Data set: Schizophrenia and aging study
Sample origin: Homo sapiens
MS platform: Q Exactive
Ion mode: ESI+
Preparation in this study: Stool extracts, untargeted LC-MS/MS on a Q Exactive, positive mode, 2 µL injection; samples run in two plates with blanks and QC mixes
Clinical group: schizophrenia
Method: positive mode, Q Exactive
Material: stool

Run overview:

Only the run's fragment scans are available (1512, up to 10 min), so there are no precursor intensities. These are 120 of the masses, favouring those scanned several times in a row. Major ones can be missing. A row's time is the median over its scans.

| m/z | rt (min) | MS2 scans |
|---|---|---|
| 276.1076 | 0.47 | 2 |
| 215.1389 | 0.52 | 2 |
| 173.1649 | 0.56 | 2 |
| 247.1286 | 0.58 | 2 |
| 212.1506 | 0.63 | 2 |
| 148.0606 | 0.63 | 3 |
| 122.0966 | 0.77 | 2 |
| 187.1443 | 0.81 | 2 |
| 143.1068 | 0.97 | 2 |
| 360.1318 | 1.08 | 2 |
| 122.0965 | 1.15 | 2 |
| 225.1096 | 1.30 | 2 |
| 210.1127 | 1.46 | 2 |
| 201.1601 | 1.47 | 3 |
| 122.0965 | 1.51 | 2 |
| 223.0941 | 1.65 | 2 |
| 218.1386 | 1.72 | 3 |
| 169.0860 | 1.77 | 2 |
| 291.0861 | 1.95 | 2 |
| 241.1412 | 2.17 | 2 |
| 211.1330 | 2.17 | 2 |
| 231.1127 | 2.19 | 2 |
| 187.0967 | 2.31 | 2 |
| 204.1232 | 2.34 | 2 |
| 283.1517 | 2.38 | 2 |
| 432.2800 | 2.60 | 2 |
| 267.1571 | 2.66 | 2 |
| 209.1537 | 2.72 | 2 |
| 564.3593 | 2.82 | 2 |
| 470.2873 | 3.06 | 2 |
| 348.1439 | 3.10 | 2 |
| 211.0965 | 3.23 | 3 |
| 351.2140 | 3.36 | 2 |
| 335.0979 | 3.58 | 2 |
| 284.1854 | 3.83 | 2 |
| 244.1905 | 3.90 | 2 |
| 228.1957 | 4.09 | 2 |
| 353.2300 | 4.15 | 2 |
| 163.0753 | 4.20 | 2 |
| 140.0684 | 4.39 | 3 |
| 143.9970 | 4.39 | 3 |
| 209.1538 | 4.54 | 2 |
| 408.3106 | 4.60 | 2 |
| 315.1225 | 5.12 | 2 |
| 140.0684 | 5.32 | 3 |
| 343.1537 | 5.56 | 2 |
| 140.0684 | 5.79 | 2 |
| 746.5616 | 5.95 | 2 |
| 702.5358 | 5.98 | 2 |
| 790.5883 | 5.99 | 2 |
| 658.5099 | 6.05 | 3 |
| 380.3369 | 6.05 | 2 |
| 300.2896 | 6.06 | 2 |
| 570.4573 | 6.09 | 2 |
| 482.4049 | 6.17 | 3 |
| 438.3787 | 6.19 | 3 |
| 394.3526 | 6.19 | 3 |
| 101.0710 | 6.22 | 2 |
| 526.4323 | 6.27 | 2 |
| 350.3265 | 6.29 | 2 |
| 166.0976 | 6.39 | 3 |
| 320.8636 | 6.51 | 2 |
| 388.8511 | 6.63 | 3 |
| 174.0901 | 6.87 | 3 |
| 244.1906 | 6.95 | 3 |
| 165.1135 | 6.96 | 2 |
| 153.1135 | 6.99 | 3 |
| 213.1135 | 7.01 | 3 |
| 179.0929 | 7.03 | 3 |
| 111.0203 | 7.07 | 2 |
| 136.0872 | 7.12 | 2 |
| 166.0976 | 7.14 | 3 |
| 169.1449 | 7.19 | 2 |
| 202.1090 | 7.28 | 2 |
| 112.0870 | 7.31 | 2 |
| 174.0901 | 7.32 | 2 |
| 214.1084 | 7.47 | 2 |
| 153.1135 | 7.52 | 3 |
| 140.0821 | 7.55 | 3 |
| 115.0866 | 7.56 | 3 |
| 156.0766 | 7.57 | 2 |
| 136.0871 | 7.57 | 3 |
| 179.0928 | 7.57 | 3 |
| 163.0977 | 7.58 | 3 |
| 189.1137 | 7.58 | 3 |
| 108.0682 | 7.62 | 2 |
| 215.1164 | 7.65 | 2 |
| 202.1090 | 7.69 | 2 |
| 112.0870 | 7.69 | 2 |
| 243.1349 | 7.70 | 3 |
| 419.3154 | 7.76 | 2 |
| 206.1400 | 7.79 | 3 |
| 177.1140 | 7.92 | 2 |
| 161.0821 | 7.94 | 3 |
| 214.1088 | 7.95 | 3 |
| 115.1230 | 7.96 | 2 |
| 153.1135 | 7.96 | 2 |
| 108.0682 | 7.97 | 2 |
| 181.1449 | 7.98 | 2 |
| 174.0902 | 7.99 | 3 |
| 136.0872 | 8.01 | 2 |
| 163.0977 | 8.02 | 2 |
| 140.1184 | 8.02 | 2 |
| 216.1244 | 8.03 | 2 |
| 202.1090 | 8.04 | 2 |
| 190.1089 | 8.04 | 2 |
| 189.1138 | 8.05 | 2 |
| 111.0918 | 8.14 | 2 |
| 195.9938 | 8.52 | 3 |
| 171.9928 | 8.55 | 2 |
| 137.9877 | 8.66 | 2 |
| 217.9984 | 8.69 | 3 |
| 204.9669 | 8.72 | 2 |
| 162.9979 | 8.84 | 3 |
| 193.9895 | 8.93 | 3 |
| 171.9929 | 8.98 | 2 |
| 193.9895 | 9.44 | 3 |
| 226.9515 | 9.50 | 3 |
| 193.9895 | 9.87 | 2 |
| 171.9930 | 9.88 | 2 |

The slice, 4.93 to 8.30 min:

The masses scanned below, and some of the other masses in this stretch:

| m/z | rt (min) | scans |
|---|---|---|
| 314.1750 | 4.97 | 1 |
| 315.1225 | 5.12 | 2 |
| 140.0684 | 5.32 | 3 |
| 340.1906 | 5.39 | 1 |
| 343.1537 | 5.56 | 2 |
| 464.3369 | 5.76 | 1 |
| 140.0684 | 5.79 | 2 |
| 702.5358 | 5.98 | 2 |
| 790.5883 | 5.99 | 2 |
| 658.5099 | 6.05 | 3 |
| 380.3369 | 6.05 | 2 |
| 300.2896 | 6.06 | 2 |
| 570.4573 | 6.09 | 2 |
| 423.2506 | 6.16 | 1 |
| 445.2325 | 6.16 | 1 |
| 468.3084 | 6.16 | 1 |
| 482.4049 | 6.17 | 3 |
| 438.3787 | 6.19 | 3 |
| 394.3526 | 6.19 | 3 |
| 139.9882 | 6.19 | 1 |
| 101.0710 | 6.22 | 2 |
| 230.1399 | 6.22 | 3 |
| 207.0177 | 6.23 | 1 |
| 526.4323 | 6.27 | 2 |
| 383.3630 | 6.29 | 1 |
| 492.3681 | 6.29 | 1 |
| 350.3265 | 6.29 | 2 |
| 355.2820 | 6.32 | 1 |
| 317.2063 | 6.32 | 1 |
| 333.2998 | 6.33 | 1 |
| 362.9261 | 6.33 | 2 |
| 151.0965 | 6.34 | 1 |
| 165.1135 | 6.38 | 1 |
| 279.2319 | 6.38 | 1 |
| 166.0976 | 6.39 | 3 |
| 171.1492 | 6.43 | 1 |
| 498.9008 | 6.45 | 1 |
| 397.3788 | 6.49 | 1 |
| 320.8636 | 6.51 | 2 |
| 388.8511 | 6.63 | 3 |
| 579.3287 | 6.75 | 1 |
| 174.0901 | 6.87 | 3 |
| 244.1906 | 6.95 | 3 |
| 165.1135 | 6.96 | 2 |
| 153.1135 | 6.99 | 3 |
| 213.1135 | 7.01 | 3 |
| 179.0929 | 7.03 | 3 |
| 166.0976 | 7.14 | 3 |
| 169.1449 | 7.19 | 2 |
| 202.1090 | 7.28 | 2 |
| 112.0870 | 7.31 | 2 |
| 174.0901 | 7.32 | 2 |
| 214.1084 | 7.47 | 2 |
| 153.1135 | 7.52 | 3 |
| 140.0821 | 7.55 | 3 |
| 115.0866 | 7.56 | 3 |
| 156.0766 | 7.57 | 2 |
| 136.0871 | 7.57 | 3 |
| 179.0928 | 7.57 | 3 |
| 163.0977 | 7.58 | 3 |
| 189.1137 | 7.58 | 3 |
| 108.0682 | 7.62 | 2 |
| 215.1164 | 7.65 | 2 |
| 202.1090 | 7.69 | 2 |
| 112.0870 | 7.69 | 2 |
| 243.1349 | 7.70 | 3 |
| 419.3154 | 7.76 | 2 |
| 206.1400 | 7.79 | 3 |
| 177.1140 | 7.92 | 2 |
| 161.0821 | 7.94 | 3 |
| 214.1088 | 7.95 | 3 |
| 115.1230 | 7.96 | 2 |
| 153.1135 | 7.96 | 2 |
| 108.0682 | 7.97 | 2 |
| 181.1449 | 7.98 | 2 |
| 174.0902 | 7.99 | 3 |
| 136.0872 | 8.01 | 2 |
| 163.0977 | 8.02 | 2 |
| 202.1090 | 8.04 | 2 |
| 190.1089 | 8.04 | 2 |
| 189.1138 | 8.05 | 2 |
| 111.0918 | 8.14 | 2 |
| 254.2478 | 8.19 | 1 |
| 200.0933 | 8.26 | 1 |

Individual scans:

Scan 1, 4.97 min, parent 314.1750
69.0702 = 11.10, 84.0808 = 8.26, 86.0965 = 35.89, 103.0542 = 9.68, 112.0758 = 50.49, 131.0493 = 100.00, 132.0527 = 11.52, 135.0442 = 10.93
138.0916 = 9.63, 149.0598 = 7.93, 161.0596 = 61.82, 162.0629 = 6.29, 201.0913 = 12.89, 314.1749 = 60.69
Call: Ion formula C19H24NO3+; adduct and structure open. Class: Benzodioxoles.
Peak assignments:
69.0702 C5H9+
84.0808 C5H10N+
86.0965 C5H12N+
103.0542 C8H7+
112.0758 C6H10NO+
131.0493 C9H7O+ (loss of C10H17NO2)
135.0442 C8H7O2+ (loss of C11H17NO)
138.0916 C8H12NO+ (loss of C11H12O2)
149.0598 C9H9O2+ (loss of C10H15NO)
161.0596 C10H9O2+ (loss of C9H15NO)
201.0913 C13H13O2+ (loss of C6H11NO)
314.1749 C19H24NO3+ precursor

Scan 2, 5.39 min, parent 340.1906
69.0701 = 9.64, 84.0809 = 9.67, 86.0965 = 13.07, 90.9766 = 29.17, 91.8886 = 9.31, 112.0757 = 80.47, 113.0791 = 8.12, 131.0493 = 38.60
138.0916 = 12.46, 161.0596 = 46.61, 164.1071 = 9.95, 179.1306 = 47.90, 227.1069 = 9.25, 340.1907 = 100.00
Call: Ion formula C21H26NO3+; adduct and structure open. Class: Benzodioxoles.
Peak assignments:
69.0701 C5H9+
84.0809 C5H10N+
86.0965 C5H12N+
112.0757 C6H10NO+
131.0493 C9H7O+
138.0916 C8H12NO+
161.0596 C10H9O2+ (loss of C11H17NO)
164.1071 C10H14NO+ (loss of C11H12O2)
179.1306 C11H17NO+•
227.1069 C15H15O2+ (loss of C6H11NO)
340.1907 C21H26NO3+ precursor

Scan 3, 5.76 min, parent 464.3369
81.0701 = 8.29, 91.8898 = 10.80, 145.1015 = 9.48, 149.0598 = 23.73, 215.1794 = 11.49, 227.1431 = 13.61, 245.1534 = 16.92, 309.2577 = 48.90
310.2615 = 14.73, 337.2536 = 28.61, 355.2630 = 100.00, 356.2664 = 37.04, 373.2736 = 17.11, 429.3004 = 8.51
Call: Ion C27H46NO5+, likely [M+NH4]+ of C27H42O5; structure open. Class: Steroids and steroid derivatives.
Peak assignments:
81.0701 C6H9+
145.1015 C11H13+
149.0598 C9H9O2+
215.1794 C16H23+
227.1431 C16H19O+
245.1534 C16H21O2+
337.2536 C24H33O+
355.2630 C24H35O2+
373.2736 C24H37O3+ (loss of C3H9NO2)
429.3004 C27H41O4+ (loss of H2O + NH3)
Structure candidates for C27H42O5 [M+NH4]+, most likely first:
0.13 CCC(=O)OC1CCC2(C)C(CCC3C2CC(=O)C2(C)C(C(C)CCC(=O)O)CCC32)C1 (in silico)
0.11 COC(=O)CCC(C)C1CCC2C3CCC4CC(OC(C)=O)CCC4(C)C3CC(=O)C12C
0.76 something else

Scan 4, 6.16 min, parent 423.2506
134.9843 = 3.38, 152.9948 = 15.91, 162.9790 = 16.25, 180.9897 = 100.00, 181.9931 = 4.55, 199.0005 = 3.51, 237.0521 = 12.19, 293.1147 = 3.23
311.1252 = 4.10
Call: Likely dibutyl 2-dibutoxyphosphorylbutanedioate, CCCCOC(=O)CC(C(=O)OCCCC)P(=O)(OCCCC)OCCCC (C20H39O7P, [M+H]+).
Peak assignments:
152.9948 C3H6O5P+
162.9790 C4H4O5P+
180.9897 C4H6O6P+
237.0521 C8H14O6P+ (loss of C12H26O)
311.1252 C12H24O7P+ (loss of C8H16)
Structure candidates for C20H39O7P [M+H]+, most likely first:
0.75 dibutyl 2-dibutoxyphosphorylbutanedioate, CCCCOC(=O)CC(C(=O)OCCCC)P(=O)(OCCCC)OCCCC
0.25 something else

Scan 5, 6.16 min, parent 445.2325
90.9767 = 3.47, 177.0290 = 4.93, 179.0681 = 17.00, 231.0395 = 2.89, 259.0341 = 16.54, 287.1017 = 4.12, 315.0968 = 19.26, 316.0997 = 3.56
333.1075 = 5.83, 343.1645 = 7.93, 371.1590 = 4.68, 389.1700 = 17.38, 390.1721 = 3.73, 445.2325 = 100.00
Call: Comes out with scan 4, and the two masses fit one molecule, C20H39O7P, as [M+H]+ there and [M+Na]+ here. [M+Na]+ of C20H39O7P; best candidate, uncertain: dibutyl 2-dibutoxyphosphorylbutanedioate, CCCCOC(=O)CC(C(=O)OCCCC)P(=O)(OCCCC)OCCCC. Class: Organic phosphonic acids and derivatives.
Peak assignments:
177.0290 C4H11NaO4P+
179.0681 C8H12NaO3+
231.0395 C7H13NaO5P+
259.0341 C8H13NaO6P+ (loss of C12H26O)
287.1017 C11H21NaO5P+ (loss of C9H18O2)
315.0968 C12H21NaO6P+ (loss of C8H18O)
333.1075 C12H23NaO7P+ (loss of C8H16)
343.1645 C15H29NaO5P+ (loss of C5H10O2)
371.1590 C16H29NaO6P+ (loss of C4H10O)
389.1700 C16H31NaO7P+ (loss of C4H8)
445.2325 C20H39NaO7P+ precursor
Structure candidates for C20H39O7P [M+Na]+, most likely first:
0.53 dibutyl 2-dibutoxyphosphorylbutanedioate, CCCCOC(=O)CC(C(=O)OCCCC)P(=O)(OCCCC)OCCCC
0.06 CC(C)COC(=O)CC(C(=O)OCC(C)C)P(=O)(OCC(C)C)OCC(C)C (in silico)
0.41 something else

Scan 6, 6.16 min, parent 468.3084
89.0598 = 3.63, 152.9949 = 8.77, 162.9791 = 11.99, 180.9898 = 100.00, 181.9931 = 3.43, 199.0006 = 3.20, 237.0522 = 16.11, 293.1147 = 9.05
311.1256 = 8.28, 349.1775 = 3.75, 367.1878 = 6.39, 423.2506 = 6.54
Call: Ion C22H47NO7P+, likely [M+NH4]+ of C22H43O7P; structure open.
Peak assignments:
152.9949 C3H6O5P+
162.9791 C4H4O5P+
180.9898 C4H6O6P+
237.0522 C8H14O6P+
311.1256 C12H24O7P+ (loss of C10H23N)
367.1878 C16H32O7P+ (loss of C6H15N)
423.2506 C20H40O7P+ (loss of C2H7N)

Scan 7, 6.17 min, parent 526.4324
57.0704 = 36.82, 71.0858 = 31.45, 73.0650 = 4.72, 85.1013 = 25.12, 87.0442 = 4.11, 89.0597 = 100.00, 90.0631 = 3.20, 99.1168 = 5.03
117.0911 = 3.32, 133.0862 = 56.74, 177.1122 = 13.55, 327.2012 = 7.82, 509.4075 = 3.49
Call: [M+NH4]+ of C27H56O8; a weak lead is CCCCCCCCCCCCCOCCOCCOCCOCCOCCOCCOCCO or something close to it. Class: Organooxygen compounds.
Peak assignments:
57.0704 C4H9+
71.0858 C5H11+
73.0650 C4H9O+
85.1013 C6H13+
87.0442 C4H7O2+
99.1168 C7H15+
327.2012 C14H31O8+ (loss of C13H29N)

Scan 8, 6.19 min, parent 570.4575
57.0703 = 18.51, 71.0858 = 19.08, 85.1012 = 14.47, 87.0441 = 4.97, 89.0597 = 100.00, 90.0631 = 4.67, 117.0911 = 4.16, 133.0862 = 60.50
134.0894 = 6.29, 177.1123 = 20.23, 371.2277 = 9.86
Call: Level 3: related to the [M+NH4]+ ion of Polidocanol, CCCCCCCCCCCCOCCOCCOCCOCCOCCOCCOCCOCCOCCO, with -CH2O (-30.0106 Da). 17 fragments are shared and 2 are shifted. Formula C29H60O9, [M+NH4]+. The link is tentative.
Peak assignments:
57.0703 C4H9+
71.0858 C5H11+
85.1012 C6H13+
87.0441 C4H7O2+
89.0597 C4H9O2+
117.0911 C6H13O2+
133.0862 C6H13O3+
177.1123 C8H17O4+

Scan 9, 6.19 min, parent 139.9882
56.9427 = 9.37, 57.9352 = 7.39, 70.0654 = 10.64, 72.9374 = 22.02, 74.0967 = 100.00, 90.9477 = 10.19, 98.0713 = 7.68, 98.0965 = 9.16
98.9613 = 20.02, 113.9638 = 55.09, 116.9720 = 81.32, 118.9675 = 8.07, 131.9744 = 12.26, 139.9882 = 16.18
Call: Likely inorganic or metal-containing ion. A better scan would help confirm this.

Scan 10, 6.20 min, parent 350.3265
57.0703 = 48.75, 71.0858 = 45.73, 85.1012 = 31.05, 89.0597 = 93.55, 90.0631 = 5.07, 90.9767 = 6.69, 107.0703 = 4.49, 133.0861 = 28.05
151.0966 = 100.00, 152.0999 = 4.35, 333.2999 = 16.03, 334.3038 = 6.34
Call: [M+NH4]+ of C19H40O4; a weak lead is 2-[2-(2-tridecoxyethoxy)ethoxy]ethanol, CCCCCCCCCCCCCOCCOCCOCCO or something close to it. Class: Organooxygen compounds.
Peak assignments:
57.0703 C4H9+
71.0858 C5H11+
85.1012 C6H13+
107.0703 C4H11O3+
151.0966 C6H15O4+ (loss of C13H29N)
333.2999 C19H41O4+ (loss of NH3)

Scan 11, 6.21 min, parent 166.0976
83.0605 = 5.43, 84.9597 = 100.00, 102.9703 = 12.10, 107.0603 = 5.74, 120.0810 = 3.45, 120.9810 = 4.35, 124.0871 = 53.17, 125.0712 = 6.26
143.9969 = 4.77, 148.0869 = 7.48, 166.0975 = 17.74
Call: Ion C8H12N3O+, likely [M+H]+ of C8H11N3O; structure open. Much of the strong signal is not assigned to this ion.

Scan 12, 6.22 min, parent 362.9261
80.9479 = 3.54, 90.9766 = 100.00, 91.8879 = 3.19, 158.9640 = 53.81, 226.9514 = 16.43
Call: Likely salt cluster ion.

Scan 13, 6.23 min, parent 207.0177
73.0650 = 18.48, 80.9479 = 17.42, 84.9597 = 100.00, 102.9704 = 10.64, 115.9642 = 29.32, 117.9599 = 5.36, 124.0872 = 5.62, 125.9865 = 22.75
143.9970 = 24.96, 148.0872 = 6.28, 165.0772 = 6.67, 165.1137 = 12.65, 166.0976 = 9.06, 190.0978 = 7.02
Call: Likely inorganic or metal-containing ion.

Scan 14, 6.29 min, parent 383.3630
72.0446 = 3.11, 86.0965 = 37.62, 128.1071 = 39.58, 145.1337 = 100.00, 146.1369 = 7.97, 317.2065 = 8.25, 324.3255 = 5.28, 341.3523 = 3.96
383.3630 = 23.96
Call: Ion C23H47N2O2+, likely [M+H]+ of C23H46N2O2; structure open.
Peak assignments:
86.0965 C5H12N+
128.1071 C7H14NO+
145.1337 C7H17N2O+
324.3255 C21H42NO+ (loss of C2H5NO)
383.3630 C23H47N2O2+ precursor
Structure candidates for C23H46N2O2 [M+H]+, most likely first:
0.19 CCCCCCCCCCCCCCCC(=O)NCCCCCNC(C)=O (in silico)
0.81 something else

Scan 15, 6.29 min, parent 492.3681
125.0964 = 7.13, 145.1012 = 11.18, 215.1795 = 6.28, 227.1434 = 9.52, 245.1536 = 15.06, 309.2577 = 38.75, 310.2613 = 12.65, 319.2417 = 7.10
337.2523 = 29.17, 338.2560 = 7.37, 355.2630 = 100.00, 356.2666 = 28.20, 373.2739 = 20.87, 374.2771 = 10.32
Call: Ion C29H50NO5+, likely [M+NH4]+ of C29H46O5; structure open. Much of the strong signal is not assigned to this ion.

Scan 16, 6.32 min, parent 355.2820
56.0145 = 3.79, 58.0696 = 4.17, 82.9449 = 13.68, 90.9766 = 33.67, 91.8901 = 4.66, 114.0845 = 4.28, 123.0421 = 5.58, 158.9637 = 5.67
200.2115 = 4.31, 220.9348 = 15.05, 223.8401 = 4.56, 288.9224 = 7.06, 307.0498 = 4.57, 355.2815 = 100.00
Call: Elutes with scan 10, and together they fit one molecule, C19H40O4, as [M+NH4]+ there and [M+Na]+ here. So this ion is probably C19H40NaO4+.

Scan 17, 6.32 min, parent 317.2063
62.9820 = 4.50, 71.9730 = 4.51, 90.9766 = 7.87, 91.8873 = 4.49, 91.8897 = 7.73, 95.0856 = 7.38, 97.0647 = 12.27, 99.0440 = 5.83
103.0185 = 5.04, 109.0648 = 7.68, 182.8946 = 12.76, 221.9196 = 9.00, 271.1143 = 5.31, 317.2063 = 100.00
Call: Best ion formula, uncertain: C15H29N2O5+. This spectrum alone may not be enough to confirm it.

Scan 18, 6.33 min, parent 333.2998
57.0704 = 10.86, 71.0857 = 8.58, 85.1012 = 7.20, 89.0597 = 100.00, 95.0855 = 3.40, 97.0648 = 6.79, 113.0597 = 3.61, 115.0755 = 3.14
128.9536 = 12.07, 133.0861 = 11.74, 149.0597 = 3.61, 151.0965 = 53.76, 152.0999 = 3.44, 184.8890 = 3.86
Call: Appears at about the same time as scan 10, and the two masses fit one molecule, C19H40O4, as [M+NH4]+ there and [M+H]+ here. [M+H]+ of C19H40O4; a weak lead is 2-[2-(2-tridecoxyethoxy)ethoxy]ethanol, CCCCCCCCCCCCCOCCOCCOCCO or something close to it. Class: Organooxygen compounds.
Peak assignments:
57.0704 C4H9+
71.0857 C5H11+
85.1012 C6H13+
97.0648 C6H9O+
151.0965 C6H15O4+ (loss of C13H26)

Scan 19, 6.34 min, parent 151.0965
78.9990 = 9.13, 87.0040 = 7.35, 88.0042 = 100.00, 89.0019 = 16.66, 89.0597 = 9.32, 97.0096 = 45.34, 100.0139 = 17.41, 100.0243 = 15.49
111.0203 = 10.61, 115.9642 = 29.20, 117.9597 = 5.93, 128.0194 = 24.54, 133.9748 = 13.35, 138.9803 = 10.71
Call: Best ion formula, uncertain: C6H15O4+. Much of the strong signal is not assigned to this ion.

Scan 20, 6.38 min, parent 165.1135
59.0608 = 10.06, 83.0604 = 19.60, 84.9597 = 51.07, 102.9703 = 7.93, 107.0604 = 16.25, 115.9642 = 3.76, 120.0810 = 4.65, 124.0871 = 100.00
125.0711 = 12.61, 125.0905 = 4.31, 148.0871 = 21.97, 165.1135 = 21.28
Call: Ion formula C8H13N4+; adduct and structure open. A better scan would help confirm this.
Peak assignments:
59.0608 C2H7N2+ (loss of C6H6N2)
83.0604 C4H7N2+ (loss of C4H6N2)
107.0604 C6H7N2+ (loss of C2H6N2)
124.0871 C6H10N3+ (loss of C2H3N)
148.0871 C8H10N3+ (loss of NH3)
165.1135 C8H13N4+ precursor

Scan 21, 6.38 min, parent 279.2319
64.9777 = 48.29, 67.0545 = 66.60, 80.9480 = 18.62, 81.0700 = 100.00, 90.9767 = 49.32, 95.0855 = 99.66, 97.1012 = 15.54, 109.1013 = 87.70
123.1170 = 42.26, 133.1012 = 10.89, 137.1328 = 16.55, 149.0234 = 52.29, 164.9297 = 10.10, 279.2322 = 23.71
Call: Tentatively the lipid FA 18:2;O (C18H32O3, [M+H-H2O]+).
Peak assignments:
67.0545 C5H7+
81.0700 C6H9+ (loss of C12H22O2)
95.0855 C7H11+ (loss of C11H20O2)
97.1012 C7H13+ (loss of C11H18O2)
109.1013 C8H13+ (loss of C10H18O2)
123.1170 C9H15+ (loss of C9H16O2)
133.1012 C10H13+ (loss of C8H18O2)
137.1328 C10H17+ (loss of C8H14O2)
279.2322 C18H31O2+ precursor

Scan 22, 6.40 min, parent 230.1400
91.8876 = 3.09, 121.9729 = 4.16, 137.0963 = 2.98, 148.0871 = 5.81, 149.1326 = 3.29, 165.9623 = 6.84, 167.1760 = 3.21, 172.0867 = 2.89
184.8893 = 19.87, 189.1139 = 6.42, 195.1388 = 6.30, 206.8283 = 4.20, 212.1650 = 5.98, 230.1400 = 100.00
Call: Best ion formula, uncertain: C12H16N5+. This spectrum alone may not be enough to confirm it.

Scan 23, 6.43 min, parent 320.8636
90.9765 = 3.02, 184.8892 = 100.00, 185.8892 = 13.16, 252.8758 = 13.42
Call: Likely inorganic or metal-containing ion.

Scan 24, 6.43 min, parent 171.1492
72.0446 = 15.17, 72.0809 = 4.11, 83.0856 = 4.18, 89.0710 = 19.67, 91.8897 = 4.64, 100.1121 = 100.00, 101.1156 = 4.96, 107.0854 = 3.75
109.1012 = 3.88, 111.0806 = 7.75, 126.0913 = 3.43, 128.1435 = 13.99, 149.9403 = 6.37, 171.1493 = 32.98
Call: Ion C9H19N2O+, likely [M+H]+ of C9H18N2O; structure open.
Peak assignments:
72.0446 C3H6NO+ (loss of C6H13N)
72.0809 C4H10N+ (loss of C5H9NO)
83.0856 C6H11+ (loss of C3H8N2O)
89.0710 C3H9N2O+ (loss of C6H10)
100.1121 C6H14N+ (loss of C3H5NO)
111.0806 C7H11O+ (loss of C2H8N2)
128.1435 C8H18N+ (loss of HNCO)
171.1493 C9H19N2O+ precursor
Structure candidates for C9H18N2O [M+H]+, most likely first:
0.21 2-amino-N-cyclohexylpropanamide, CC(N)C(=O)NC1CCCCC1
0.79 something else

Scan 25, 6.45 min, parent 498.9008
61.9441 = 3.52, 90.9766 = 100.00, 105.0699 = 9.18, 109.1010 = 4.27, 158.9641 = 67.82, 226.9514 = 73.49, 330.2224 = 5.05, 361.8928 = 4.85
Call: Likely salt cluster ion.

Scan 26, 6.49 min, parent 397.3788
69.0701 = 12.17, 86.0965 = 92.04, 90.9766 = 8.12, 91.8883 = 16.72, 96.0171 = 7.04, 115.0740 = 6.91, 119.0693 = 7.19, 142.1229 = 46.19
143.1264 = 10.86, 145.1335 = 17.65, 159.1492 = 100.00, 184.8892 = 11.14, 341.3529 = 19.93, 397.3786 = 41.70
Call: Ion C24H49N2O2+, likely [M+H]+ of C24H48N2O2; structure open.
Peak assignments:
69.0701 C5H9+
86.0965 C5H12N+
142.1229 C8H16NO+
145.1335 C7H17N2O+
159.1492 C8H19N2O+
341.3529 C21H45N2O+ (loss of C3H4O)
397.3786 C24H49N2O2+ precursor
Structure candidates for C24H48N2O2 [M+H]+, most likely first:
0.13 CCCCCCCCCCCCCCCC(=O)NCCCCCNC(=O)CC (in silico)
0.87 something else

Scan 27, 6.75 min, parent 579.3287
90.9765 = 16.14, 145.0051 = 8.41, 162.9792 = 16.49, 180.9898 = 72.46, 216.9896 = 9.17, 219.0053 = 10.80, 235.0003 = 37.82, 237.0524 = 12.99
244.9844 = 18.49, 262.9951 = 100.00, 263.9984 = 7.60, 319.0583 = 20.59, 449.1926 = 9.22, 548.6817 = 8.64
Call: Ion C28H52O10P+, likely [M+H]+ of C28H51O10P; structure open.
Peak assignments:
145.0051 C5H6O3P+
162.9792 C4H4O5P+
180.9898 C4H6O6P+
216.9896 C7H6O6P+
219.0053 C7H8O6P+
235.0003 C7H8O7P+
237.0524 C8H14O6P+
244.9844 C8H6O7P+
262.9951 C8H8O8P+
449.1926 C20H34O9P+ (loss of C8H18O)
Structure candidates for C28H51O10P [M+H]+, most likely first:
0.18 CCCCOC(=O)CC(C(=O)OCCCC)P(=O)(OCCCC)C(CC(=O)OCCCC)C(=O)OCCCC (in silico)
0.82 something else

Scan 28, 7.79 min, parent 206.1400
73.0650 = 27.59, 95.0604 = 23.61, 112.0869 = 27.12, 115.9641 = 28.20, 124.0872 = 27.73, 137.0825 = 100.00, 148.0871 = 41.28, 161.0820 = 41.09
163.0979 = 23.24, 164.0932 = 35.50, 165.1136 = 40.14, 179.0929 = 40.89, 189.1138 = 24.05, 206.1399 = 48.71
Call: Best ion formula, uncertain: C10H16N5+.
Peak assignments:
95.0604 C5H7N2+ (loss of C5H9N3)
112.0869 C5H10N3+ (loss of C5H6N2)
124.0872 C6H10N3+ (loss of C4H6N2)
137.0825 C6H9N4+ (loss of C4H7N)
148.0871 C8H10N3+ (loss of C2H6N2)
161.0820 C8H9N4+ (loss of C2H7N)
163.0979 C8H11N4+ (loss of C2H5N)
164.0932 C7H10N5+ (loss of C3H6)
165.1136 C8H13N4+ (loss of C2H3N)
189.1138 C10H13N4+ (loss of NH3)
206.1399 C10H16N5+ precursor

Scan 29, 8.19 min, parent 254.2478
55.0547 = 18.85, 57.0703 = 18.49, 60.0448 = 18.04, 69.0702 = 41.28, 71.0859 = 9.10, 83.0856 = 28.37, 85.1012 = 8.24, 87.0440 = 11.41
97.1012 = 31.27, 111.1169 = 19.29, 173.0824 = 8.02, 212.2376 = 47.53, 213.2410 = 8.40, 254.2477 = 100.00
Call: Ion formula C16H32NO+; adduct and structure open.
Peak assignments:
55.0547 C4H7+ (loss of C12H25NO)
57.0703 C4H9+ (loss of C12H23NO)
60.0448 C2H6NO+ (loss of C14H26)
69.0702 C5H9+ (loss of C11H23NO)
71.0859 C5H11+ (loss of C11H21NO)
83.0856 C6H11+ (loss of C10H21NO)
85.1012 C6H13+ (loss of C10H19NO)
97.1012 C7H13+ (loss of C9H19NO)
111.1169 C8H15+ (loss of C8H17NO)
212.2376 C14H30N+ (loss of C2H2O)
254.2477 C16H32NO+ precursor
Structure candidates, most likely first:
0.17 N-[(Z)-tetradec-9-enyl]acetamide, CCCCC=CCCCCCCCCNC(C)=O as [M+H]+
0.11 N-(3-hydroxytetradecan-2-yl)acetamide, CCCCCCCCCCCC(O)C(C)NC(C)=O as [M+H-H2O]+
0.72 something else

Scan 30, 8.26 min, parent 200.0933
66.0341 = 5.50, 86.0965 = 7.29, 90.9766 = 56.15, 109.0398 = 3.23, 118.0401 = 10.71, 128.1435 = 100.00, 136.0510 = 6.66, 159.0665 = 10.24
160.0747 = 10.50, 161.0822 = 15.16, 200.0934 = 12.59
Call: Best ion formula, uncertain: C10H10N5+. This spectrum alone may not be enough to confirm it. Much of the strong signal is not assigned to this ion.

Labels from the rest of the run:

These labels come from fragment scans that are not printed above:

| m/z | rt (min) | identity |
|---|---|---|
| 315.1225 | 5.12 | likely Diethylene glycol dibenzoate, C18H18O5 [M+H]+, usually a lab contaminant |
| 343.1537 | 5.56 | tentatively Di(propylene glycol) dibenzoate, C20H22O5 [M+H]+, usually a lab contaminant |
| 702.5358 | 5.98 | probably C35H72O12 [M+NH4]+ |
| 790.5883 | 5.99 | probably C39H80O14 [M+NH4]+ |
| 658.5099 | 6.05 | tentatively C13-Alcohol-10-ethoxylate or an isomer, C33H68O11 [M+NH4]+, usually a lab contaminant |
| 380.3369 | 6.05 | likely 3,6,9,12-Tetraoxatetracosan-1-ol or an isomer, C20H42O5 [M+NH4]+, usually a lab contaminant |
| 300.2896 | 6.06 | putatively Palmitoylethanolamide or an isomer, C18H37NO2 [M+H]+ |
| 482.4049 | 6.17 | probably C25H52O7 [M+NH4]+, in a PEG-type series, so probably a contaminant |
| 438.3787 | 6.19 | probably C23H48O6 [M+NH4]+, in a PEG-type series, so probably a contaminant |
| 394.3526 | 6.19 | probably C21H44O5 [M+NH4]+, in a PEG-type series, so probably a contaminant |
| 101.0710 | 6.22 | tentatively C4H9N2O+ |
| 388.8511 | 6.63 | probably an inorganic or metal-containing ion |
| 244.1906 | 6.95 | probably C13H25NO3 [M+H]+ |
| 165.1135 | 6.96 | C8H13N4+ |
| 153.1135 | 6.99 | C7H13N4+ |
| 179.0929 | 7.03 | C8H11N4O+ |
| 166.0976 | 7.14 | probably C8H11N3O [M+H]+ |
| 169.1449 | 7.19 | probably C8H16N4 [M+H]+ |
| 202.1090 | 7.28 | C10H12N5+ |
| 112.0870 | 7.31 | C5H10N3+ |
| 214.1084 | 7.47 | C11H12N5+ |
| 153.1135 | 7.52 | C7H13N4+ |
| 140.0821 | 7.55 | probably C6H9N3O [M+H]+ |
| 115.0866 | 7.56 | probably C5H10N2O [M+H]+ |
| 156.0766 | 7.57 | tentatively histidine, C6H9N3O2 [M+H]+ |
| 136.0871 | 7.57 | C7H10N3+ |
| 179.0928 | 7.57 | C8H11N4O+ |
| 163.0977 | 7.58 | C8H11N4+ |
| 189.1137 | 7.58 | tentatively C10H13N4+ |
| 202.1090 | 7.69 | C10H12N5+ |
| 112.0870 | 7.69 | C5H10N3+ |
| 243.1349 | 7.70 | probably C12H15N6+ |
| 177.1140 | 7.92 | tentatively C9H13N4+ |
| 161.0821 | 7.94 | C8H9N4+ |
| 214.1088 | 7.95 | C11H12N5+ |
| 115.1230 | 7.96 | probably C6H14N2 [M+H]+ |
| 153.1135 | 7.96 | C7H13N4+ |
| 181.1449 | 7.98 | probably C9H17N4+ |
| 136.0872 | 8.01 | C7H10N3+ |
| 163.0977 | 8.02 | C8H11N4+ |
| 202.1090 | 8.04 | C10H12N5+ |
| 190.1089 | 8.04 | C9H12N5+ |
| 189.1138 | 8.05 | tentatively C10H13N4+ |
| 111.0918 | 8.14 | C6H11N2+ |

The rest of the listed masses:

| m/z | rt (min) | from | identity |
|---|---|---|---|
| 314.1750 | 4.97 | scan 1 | C19H24NO3+ |
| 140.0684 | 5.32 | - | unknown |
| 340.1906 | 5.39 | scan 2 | C21H26NO3+ |
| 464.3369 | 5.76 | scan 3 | probably C27H42O5 [M+NH4]+ |
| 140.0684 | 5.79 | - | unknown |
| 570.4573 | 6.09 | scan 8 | probably C29H60O9 [M+NH4]+, in a PEG-type series, so probably a contaminant |
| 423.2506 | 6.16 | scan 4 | likely dibutyl 2-dibutoxyphosphorylbutanedioate, C20H39O7P [M+H]+, usually a lab contaminant |
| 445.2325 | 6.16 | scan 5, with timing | probably [M+Na]+ of the molecule that gives 423.2506 (likely dibutyl 2-dibutoxyphosphorylbutanedioate), usually a lab contaminant |
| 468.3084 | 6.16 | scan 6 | probably C22H43O7P [M+NH4]+ |
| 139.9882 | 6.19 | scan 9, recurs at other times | probably an inorganic or metal-containing ion (perhaps background, or a peak's tail) |
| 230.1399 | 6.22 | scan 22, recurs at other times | tentatively C12H16N5+ (perhaps background, or a peak's tail) |
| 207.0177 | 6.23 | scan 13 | probably an inorganic or metal-containing ion |
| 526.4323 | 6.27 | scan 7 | tentatively CCCCCCCCCCCCCOCCOCCOCCOCCOCCOCCOCCO or an isomer, C27H56O8 [M+NH4]+, usually a lab contaminant |
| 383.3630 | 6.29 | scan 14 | probably C23H46N2O2 [M+H]+ |
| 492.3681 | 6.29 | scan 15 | probably C29H46O5 [M+NH4]+ (the spectrum may be mixed) |
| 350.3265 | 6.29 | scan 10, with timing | probably [M+NH4]+ of the molecule that gives 333.2998 (tentatively 2-[2-(2-tridecoxyethoxy)ethoxy]ethanol or an isomer), usually a lab contaminant |
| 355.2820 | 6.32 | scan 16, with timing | probably [M+Na]+ of the molecule that gives 333.2998 (tentatively 2-[2-(2-tridecoxyethoxy)ethoxy]ethanol or an isomer), usually a lab contaminant |
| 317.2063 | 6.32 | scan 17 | tentatively C15H29N2O5+ |
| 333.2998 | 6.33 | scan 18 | tentatively 2-[2-(2-tridecoxyethoxy)ethoxy]ethanol or an isomer, C19H40O4 [M+H]+, usually a lab contaminant |
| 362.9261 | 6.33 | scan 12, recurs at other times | probably a salt cluster ion (perhaps background, or a peak's tail) |
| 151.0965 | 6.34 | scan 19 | tentatively C6H15O4+ (the spectrum may be mixed) |
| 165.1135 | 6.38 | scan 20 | probably C8H13N4+ |
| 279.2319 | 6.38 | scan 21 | tentatively FA 18:2;O, C18H32O3 [M+H-H2O]+ |
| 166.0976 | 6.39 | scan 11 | probably C8H11N3O [M+H]+ (the spectrum may be mixed) |
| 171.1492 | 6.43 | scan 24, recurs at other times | probably C9H18N2O [M+H]+ (perhaps background, or a peak's tail) |
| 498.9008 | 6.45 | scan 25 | probably a salt cluster ion |
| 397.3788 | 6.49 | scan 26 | probably C24H48N2O2 [M+H]+ |
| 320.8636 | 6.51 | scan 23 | probably an inorganic or metal-containing ion |
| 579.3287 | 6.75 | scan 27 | probably C28H51O10P [M+H]+ |
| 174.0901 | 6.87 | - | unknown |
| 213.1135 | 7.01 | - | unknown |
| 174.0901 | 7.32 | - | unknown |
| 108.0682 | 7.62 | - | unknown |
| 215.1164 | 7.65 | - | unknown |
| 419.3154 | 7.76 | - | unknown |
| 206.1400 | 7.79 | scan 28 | tentatively C10H16N5+ |
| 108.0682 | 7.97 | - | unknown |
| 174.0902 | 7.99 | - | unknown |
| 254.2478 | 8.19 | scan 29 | C16H32NO+ |
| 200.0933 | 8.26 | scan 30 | tentatively C10H10N5+ (the spectrum may be mixed) |

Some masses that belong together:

- At 6.16 min, 2 masses probably come from one molecule, likely dibutyl 2-dibutoxyphosphorylbutanedioate (C20H39O7P), usually a lab contaminant: 423.2506 [M+H]+ and 445.2325 [M+Na]+.
- At 6.33 min, 3 masses probably come from one molecule, tentatively 2-[2-(2-tridecoxyethoxy)ethoxy]ethanol or an isomer (C19H40O4), usually a lab contaminant: 333.2998 [M+H]+, 355.2820 [M+Na]+ and 350.3265 [M+NH4]+.